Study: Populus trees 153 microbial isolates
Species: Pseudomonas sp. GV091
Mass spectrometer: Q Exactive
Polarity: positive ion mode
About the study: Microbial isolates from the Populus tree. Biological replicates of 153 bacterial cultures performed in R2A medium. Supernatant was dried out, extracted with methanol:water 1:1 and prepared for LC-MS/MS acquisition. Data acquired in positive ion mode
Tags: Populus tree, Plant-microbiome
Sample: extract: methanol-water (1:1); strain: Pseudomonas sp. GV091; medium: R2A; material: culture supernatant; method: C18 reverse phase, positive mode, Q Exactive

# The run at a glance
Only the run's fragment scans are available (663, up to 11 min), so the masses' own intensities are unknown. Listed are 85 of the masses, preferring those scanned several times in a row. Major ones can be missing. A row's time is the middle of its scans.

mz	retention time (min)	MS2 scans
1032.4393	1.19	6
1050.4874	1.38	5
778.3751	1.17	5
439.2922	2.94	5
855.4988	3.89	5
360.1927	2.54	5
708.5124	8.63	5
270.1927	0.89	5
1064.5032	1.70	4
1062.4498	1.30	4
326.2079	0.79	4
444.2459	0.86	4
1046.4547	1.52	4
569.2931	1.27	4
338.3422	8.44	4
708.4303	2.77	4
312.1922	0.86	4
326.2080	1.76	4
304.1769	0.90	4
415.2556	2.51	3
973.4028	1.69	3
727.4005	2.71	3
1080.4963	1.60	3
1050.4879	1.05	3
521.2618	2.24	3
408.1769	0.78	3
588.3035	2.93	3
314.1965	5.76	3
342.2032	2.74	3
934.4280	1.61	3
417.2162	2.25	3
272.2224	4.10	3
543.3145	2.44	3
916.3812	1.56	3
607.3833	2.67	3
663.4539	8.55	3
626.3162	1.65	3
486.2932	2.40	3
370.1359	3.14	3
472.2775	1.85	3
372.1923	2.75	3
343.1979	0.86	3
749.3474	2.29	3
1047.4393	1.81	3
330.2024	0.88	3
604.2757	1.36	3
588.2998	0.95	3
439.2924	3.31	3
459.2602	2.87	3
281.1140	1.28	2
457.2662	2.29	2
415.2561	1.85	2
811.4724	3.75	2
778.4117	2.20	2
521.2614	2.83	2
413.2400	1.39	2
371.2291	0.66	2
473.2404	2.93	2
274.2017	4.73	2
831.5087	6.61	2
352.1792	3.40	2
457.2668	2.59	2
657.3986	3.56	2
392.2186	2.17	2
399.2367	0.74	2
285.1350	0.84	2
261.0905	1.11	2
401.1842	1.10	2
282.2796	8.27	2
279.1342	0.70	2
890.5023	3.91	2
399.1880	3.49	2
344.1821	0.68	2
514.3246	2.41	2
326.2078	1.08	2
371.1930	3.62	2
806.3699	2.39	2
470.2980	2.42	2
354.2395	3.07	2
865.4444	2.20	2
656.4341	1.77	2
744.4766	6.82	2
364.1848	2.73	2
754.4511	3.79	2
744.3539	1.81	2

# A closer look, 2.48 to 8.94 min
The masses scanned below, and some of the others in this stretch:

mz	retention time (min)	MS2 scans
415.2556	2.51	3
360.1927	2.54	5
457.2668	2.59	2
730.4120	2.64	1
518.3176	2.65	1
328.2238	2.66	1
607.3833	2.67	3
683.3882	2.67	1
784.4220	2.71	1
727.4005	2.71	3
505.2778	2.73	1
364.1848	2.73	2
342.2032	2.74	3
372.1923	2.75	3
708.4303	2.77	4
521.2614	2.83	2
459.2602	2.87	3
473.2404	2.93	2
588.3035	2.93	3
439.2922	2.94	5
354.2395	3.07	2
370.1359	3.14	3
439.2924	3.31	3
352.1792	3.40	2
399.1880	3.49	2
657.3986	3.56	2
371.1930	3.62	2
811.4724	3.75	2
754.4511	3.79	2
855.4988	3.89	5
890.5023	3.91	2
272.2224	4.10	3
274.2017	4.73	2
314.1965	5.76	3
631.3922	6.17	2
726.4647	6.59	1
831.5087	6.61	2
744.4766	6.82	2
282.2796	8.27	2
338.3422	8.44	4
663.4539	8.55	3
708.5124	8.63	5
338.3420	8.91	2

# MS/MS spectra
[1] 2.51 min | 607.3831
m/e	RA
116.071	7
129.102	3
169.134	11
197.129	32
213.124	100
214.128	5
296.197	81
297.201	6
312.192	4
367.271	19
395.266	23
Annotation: [M+H]+ of C30H50N6O7; a weak lead is CC(C)C(NC(=O)C1CCCN1)C(=O)NC(C(=O)NC(C(=O)N1CCCC1C(=O)N1CCCC1C(=O)O)C(C)C)C(C)C or something close to it. Estimated probability 0.65.
Assigned peaks: 395.266 C20H35N4O4+; 367.271 C19H35N4O3+; 312.192 C15H26N3O4+; 296.197 C15H26N3O3+; 213.124 C10H17N2O3+; 197.129 C10H17N2O2+; 169.134 C9H17N2O+; 116.071 C5H10NO2+

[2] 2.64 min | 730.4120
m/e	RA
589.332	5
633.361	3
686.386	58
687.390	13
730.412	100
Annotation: [M+Na]+ of C34H57N7O9; probably CC(C)C(NC(=O)C(NC(=O)C1CCCN1C(=O)C(N)C(C)O)C(C)C)C(=O)NC(C(=O)N1CCCC1C(=O)N1CCCC1C(=O)O)C(C)C or a near isomer. Estimated probability 0.75. Likely class: Polypeptides. Another ion of the same compound would help confirm this.
Assigned peaks: 730.412 C34H57N7NaO9+ precursor; 589.332 C27H46N6NaO7+

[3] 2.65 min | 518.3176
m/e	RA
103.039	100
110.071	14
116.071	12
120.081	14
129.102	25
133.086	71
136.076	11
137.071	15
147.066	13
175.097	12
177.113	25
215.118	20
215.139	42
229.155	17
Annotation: Ion C22H48NO12+, likely [M+NH4]+ of C22H44O12; structure open. A better scan would help confirm this. Estimated probability 0.90.
Structure candidates for C22H44O12 [M+NH4]+, most likely first: CCOC(=O)COCCOCCOCCOCCOCCOCCOCCOCCOCCO (in silico) 0.11; something else 0.89
Assigned peaks: 177.113 C8H17O4+; 175.097 C8H15O4+; 147.066 C6H11O4+; 133.086 C6H13O3+; 103.039 C4H7O3+

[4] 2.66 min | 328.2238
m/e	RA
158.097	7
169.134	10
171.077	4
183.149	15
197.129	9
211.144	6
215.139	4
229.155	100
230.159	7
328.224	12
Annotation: Ion C16H30N3O4+, likely [M+H]+ of C16H29N3O4; structure open. Estimated probability 1.00.
Structure candidates for C16H29N3O4 [M+H]+, most likely first: Diprotin B, CC(C)CC(NC(=O)C1CCCN1C(=O)C(N)C(C)C)C(=O)O 0.19; CCC(C)C(NC(=O)C1CCCN1C(=O)C(N)C(C)C)C(=O)O 0.09; something else 0.72
Assigned peaks: 328.224 C16H30N3O4+ precursor; 229.155 C11H21N2O3+ (C5H9NO lost); 215.139 C10H19N2O3+; 211.144 C11H19N2O2+; 197.129 C10H17N2O2+; 183.149 C10H19N2O+; 169.134 C9H17N2O+; 158.097 C11H12N+

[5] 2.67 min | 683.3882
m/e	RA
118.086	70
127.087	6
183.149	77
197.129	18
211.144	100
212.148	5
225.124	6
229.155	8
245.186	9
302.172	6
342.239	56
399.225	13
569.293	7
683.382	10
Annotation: Low-mass fragments fit 127.087 C6H11N2O+, 118.086 C5H12NO2+.

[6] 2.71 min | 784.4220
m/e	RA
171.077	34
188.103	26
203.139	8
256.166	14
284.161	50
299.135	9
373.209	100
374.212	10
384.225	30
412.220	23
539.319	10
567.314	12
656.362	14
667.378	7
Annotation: Ion C34H58N9O12+, likely [M+H]+ of C34H57N9O12; structure open. Estimated probability 0.87.
Assigned peaks: 667.378 C30H51N8O9+; 656.362 C29H50N7O10+; 256.166 C12H22N3O3+; 203.139 C9H19N2O3+; 188.103 C7H14N3O3+; 171.077 C7H11N2O3+

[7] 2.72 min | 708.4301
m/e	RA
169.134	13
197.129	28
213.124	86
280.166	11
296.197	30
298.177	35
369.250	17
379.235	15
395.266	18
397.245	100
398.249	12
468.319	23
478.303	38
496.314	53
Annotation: [M+H]+ of C34H57N7O9; probably CC(C)C(NC(=O)C(NC(=O)C1CCCN1C(=O)C(N)C(C)O)C(C)C)C(=O)NC(C(=O)N1CCCC1C(=O)N1CCCC1C(=O)O)C(C)C or a near isomer. Estimated probability 0.80.
Assigned peaks: 496.314 C24H42N5O6+; 397.245 C19H33N4O5+; 395.266 C20H35N4O4+; 379.235 C19H31N4O4+; 369.250 C18H33N4O4+; 296.197 C15H26N3O3+; 280.166 C14H22N3O3+; 213.124 C10H17N2O3+; 197.129 C10H17N2O2+; 169.134 C9H17N2O+

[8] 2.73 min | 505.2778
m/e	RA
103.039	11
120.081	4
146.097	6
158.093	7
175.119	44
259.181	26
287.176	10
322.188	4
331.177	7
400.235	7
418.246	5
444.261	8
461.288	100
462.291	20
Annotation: Ion C24H37N6O6+, likely [M+H]+ of C24H36N6O6; structure open. Estimated probability 0.88.
Assigned peaks: 461.288 C23H37N6O4+ (CO2 lost); 444.261 C23H34N5O4+ (CH3NO2 lost); 418.246 C21H32N5O4+ (C3H5NO2 lost); 400.235 C21H30N5O3+; 331.177 C17H23N4O3+; 322.188 C15H24N5O3+; 287.176 C17H23N2O2+; 259.181 C16H23N2O+; 175.119 C6H15N4O2+; 158.093 C6H12N3O2+; 146.097 C10H12N+; 120.081 C8H10N+; 103.039 C4H7O3+

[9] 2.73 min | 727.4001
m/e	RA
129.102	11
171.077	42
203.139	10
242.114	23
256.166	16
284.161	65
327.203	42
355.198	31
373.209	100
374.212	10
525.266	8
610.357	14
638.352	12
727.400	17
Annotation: Best ion formula, uncertain: C32H55N8O11+. Estimated probability 0.75.
Assigned peaks: 727.400 C32H55N8O11+ precursor; 638.352 C29H48N7O9+ (C3H7NO2 lost); 610.357 C28H48N7O8+; 525.266 C23H37N6O8+; 256.166 C12H22N3O3+; 242.114 C10H16N3O4+; 203.139 C9H19N2O3+; 171.077 C7H11N2O3+; 129.102 C6H13N2O+

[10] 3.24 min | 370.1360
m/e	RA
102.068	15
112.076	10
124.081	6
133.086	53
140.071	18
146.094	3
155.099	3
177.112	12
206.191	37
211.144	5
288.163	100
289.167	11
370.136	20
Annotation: Low-mass fragments fit 140.071 C7H10NO2+, 133.086 C6H13O3+, 112.076 C6H10NO+. Commonly read as 133.086 (polyethylene glycol unit), though other structures fit.

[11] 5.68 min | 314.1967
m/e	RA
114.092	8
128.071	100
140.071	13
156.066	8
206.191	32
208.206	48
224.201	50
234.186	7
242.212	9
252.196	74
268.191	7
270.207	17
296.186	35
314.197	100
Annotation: Composition C16H28NO5+; not identified further. Estimated probability 0.99.
Assigned peaks: 314.197 C16H28NO5+ precursor; 296.186 C16H26NO4+ (H2O lost); 270.207 C15H28NO3+ (CO2 lost); 268.191 C15H26NO3+ (CH2O2 lost); 252.196 C15H26NO2+ (CH2O3 lost); 242.212 C14H28NO2+ (C2O3 lost); 234.186 C15H24NO+ (CH4O4 lost); 224.201 C14H26NO+ (C2H2O4 lost); 208.206 C14H26N+; 206.191 C14H24N+; 156.066 C7H10NO3+; 140.071 C7H10NO2+; 128.071 C6H10NO2+; 114.092 C6H12NO+

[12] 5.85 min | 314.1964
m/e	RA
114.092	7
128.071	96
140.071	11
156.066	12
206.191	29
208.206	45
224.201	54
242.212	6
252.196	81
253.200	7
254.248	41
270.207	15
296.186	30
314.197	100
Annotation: Composition C16H28NO5+; not identified further. Estimated probability 0.99.
Assigned peaks: 314.197 C16H28NO5+ precursor; 296.186 C16H26NO4+ (H2O lost); 270.207 C15H28NO3+ (CO2 lost); 252.196 C15H26NO2+ (CH2O3 lost); 242.212 C14H28NO2+ (C2O3 lost); 224.201 C14H26NO+ (C2H2O4 lost); 208.206 C14H26N+; 206.191 C14H24N+; 156.066 C7H10NO3+; 140.071 C7H10NO2+; 128.071 C6H10NO2+; 114.092 C6H12NO+

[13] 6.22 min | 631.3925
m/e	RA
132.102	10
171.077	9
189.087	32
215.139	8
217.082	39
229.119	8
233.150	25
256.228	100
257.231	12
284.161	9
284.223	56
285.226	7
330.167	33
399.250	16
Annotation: Ion C30H55N4O10+, likely [M+H]+ of C30H54N4O10; structure open. Estimated probability 0.99.
Assigned peaks: 399.250 C20H35N2O6+; 330.167 C14H24N3O6+; 284.223 C16H30NO3+; 284.161 C13H22N3O4+; 256.228 C15H30NO2+; 233.150 C10H21N2O4+; 229.119 C10H17N2O4+; 217.082 C8H13N2O5+; 215.139 C10H19N2O3+; 189.087 C7H13N2O4+; 171.077 C7H11N2O3+; 132.102 C6H14NO2+

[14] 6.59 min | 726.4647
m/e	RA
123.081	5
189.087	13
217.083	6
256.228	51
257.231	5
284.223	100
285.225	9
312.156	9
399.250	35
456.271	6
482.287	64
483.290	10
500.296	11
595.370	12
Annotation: Low-mass fragments fit 123.081 C8H11O+.

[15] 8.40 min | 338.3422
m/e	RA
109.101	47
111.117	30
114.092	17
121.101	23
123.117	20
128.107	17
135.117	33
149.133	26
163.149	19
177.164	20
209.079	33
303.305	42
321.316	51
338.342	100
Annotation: [M+H]+ of C22H43NO. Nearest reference: FA 22:1 amide; the fit is partial.
Assigned peaks: 338.342 C22H44NO+ precursor; 321.316 C22H41O+ (NH3 lost); 303.305 C22H39+ (H2O + NH3 lost); 177.164 C13H21+; 163.149 C12H19+; 149.133 C11H17+; 135.117 C10H15+; 128.107 C7H14NO+; 123.117 C9H15+; 121.101 C9H13+; 114.092 C6H12NO+; 111.117 C8H15+; 109.101 C8H13+

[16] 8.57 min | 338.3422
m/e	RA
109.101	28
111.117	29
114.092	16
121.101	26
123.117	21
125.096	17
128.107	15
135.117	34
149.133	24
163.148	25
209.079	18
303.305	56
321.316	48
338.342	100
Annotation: [M+H]+ of C22H43NO. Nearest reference: FA 22:1 amide; the fit is partial.
Assigned peaks: 338.342 C22H44NO+ precursor; 321.316 C22H41O+ (NH3 lost); 303.305 C22H39+ (H2O + NH3 lost); 163.148 C12H19+; 149.133 C11H17+; 135.117 C10H15+; 128.107 C7H14NO+; 123.117 C9H15+; 121.101 C9H13+; 114.092 C6H12NO+; 111.117 C8H15+; 109.101 C8H13+

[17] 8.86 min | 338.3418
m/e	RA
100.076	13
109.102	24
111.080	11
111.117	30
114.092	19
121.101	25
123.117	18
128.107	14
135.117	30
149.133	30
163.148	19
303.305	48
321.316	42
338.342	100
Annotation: Lipid FA 22:1 amide (C22H43NO, [M+H]+), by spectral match. Double-bond position and branching are not determined.
Assigned peaks: 338.342 C22H44NO+ precursor; 321.316 C22H41O+ (NH3 lost); 303.305 C22H39+ (H2O + NH3 lost); 163.148 C12H19+; 149.133 C11H17+; 135.117 C10H15+; 128.107 C7H14NO+; 123.117 C9H15+; 121.101 C9H13+; 114.092 C6H12NO+; 111.117 C8H15+; 109.102 C8H13+

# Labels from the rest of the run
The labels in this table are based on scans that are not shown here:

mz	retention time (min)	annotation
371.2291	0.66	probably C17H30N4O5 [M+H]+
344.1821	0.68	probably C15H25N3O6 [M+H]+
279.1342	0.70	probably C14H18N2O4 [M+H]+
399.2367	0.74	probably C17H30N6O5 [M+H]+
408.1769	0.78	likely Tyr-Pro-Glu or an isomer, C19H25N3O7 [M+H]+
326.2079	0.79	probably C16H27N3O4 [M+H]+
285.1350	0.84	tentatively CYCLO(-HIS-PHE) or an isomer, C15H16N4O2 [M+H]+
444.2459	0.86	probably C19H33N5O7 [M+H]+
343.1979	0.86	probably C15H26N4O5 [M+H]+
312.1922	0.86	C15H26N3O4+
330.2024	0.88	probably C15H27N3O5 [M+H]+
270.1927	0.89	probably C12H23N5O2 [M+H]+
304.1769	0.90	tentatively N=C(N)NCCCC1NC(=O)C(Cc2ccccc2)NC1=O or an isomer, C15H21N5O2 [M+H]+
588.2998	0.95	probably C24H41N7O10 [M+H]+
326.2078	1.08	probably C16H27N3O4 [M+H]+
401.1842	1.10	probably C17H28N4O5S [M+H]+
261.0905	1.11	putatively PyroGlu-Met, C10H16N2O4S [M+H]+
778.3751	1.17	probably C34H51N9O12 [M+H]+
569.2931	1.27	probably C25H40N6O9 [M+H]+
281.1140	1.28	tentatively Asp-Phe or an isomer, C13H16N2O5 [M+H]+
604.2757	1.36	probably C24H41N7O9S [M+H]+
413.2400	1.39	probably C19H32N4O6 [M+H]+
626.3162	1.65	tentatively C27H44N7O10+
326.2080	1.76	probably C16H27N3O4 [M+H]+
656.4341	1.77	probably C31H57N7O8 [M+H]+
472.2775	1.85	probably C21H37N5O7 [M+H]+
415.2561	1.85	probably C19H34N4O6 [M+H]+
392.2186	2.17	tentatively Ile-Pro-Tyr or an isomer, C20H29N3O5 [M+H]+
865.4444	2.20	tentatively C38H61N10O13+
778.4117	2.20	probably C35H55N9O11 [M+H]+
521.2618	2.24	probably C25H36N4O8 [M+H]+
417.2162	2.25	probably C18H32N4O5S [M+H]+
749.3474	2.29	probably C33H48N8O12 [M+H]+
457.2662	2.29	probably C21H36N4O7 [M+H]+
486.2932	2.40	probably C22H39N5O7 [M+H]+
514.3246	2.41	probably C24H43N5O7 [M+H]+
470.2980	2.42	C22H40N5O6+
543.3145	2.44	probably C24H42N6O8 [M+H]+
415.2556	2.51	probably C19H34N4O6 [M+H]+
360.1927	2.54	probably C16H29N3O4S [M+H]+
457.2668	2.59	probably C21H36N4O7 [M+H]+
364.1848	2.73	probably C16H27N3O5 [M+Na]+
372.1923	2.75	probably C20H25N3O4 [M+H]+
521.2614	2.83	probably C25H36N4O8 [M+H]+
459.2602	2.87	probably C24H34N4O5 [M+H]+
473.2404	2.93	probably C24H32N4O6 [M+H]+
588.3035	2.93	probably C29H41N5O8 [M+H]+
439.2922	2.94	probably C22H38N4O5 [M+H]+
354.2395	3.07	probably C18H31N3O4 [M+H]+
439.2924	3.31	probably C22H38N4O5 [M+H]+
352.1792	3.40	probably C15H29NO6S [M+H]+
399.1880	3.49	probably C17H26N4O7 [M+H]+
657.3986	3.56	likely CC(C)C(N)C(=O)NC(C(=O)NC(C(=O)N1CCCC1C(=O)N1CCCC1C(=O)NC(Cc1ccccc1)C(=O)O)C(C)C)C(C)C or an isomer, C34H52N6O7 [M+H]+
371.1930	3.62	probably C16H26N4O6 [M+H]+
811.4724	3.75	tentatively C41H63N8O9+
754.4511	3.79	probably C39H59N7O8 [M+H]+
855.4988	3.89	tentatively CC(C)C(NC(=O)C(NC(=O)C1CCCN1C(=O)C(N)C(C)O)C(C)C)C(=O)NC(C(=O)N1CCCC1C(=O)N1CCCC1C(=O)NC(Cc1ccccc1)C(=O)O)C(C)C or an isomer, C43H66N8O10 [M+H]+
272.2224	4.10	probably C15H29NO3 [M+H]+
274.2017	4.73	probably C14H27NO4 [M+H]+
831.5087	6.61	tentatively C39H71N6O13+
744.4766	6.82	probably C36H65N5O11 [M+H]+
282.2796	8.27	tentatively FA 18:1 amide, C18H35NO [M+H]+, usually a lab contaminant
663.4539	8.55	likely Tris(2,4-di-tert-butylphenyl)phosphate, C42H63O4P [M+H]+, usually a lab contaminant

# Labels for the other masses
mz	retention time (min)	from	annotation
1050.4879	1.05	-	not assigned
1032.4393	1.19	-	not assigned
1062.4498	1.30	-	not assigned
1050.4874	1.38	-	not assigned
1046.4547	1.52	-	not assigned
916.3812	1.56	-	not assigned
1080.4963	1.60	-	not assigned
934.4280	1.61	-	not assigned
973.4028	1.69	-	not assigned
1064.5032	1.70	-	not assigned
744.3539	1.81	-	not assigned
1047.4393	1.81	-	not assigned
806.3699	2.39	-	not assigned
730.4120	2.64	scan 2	likely CC(C)C(NC(=O)C(NC(=O)C1CCCN1C(=O)C(N)C(C)O)C(C)C)C(=O)NC(C(=O)N1CCCC1C(=O)N1CCCC1C(=O)O)C(C)C or an isomer, C34H57N7O9 [M+Na]+
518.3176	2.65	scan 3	probably C22H44O12 [M+NH4]+
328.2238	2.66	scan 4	probably C16H29N3O4 [M+H]+
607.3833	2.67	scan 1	tentatively CC(C)C(NC(=O)C1CCCN1)C(=O)NC(C(=O)NC(C(=O)N1CCCC1C(=O)N1CCCC1C(=O)O)C(C)C)C(C)C or an isomer, C30H50N6O7 [M+H]+
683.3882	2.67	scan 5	not assigned
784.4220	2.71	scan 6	probably C34H57N9O12 [M+H]+
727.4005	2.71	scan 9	tentatively C32H55N8O11+
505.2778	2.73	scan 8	probably C24H36N6O6 [M+H]+
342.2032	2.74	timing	probably [M+H]+ of the molecule that gives 364.1848 (C16H27N3O5)
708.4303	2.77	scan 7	likely CC(C)C(NC(=O)C(NC(=O)C1CCCN1C(=O)C(N)C(C)O)C(C)C)C(=O)NC(C(=O)N1CCCC1C(=O)N1CCCC1C(=O)O)C(C)C or an isomer, C34H57N7O9 [M+H]+
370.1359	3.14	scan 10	not assigned
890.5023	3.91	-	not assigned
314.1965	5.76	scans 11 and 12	C16H28NO5+
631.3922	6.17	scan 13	probably C30H54N4O10 [M+H]+
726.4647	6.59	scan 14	not assigned
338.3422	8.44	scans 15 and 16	tentatively FA 22:1 amide or an isomer, C22H43NO [M+H]+, usually a lab contaminant
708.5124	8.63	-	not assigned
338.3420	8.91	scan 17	putatively FA 22:1 amide, C22H43NO [M+H]+, usually a lab contaminant

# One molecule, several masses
- At 2.73 min, 2 masses probably come from one molecule, C16H27N3O5: 364.1848 [M+Na]+ and 342.2032 [M+H]+.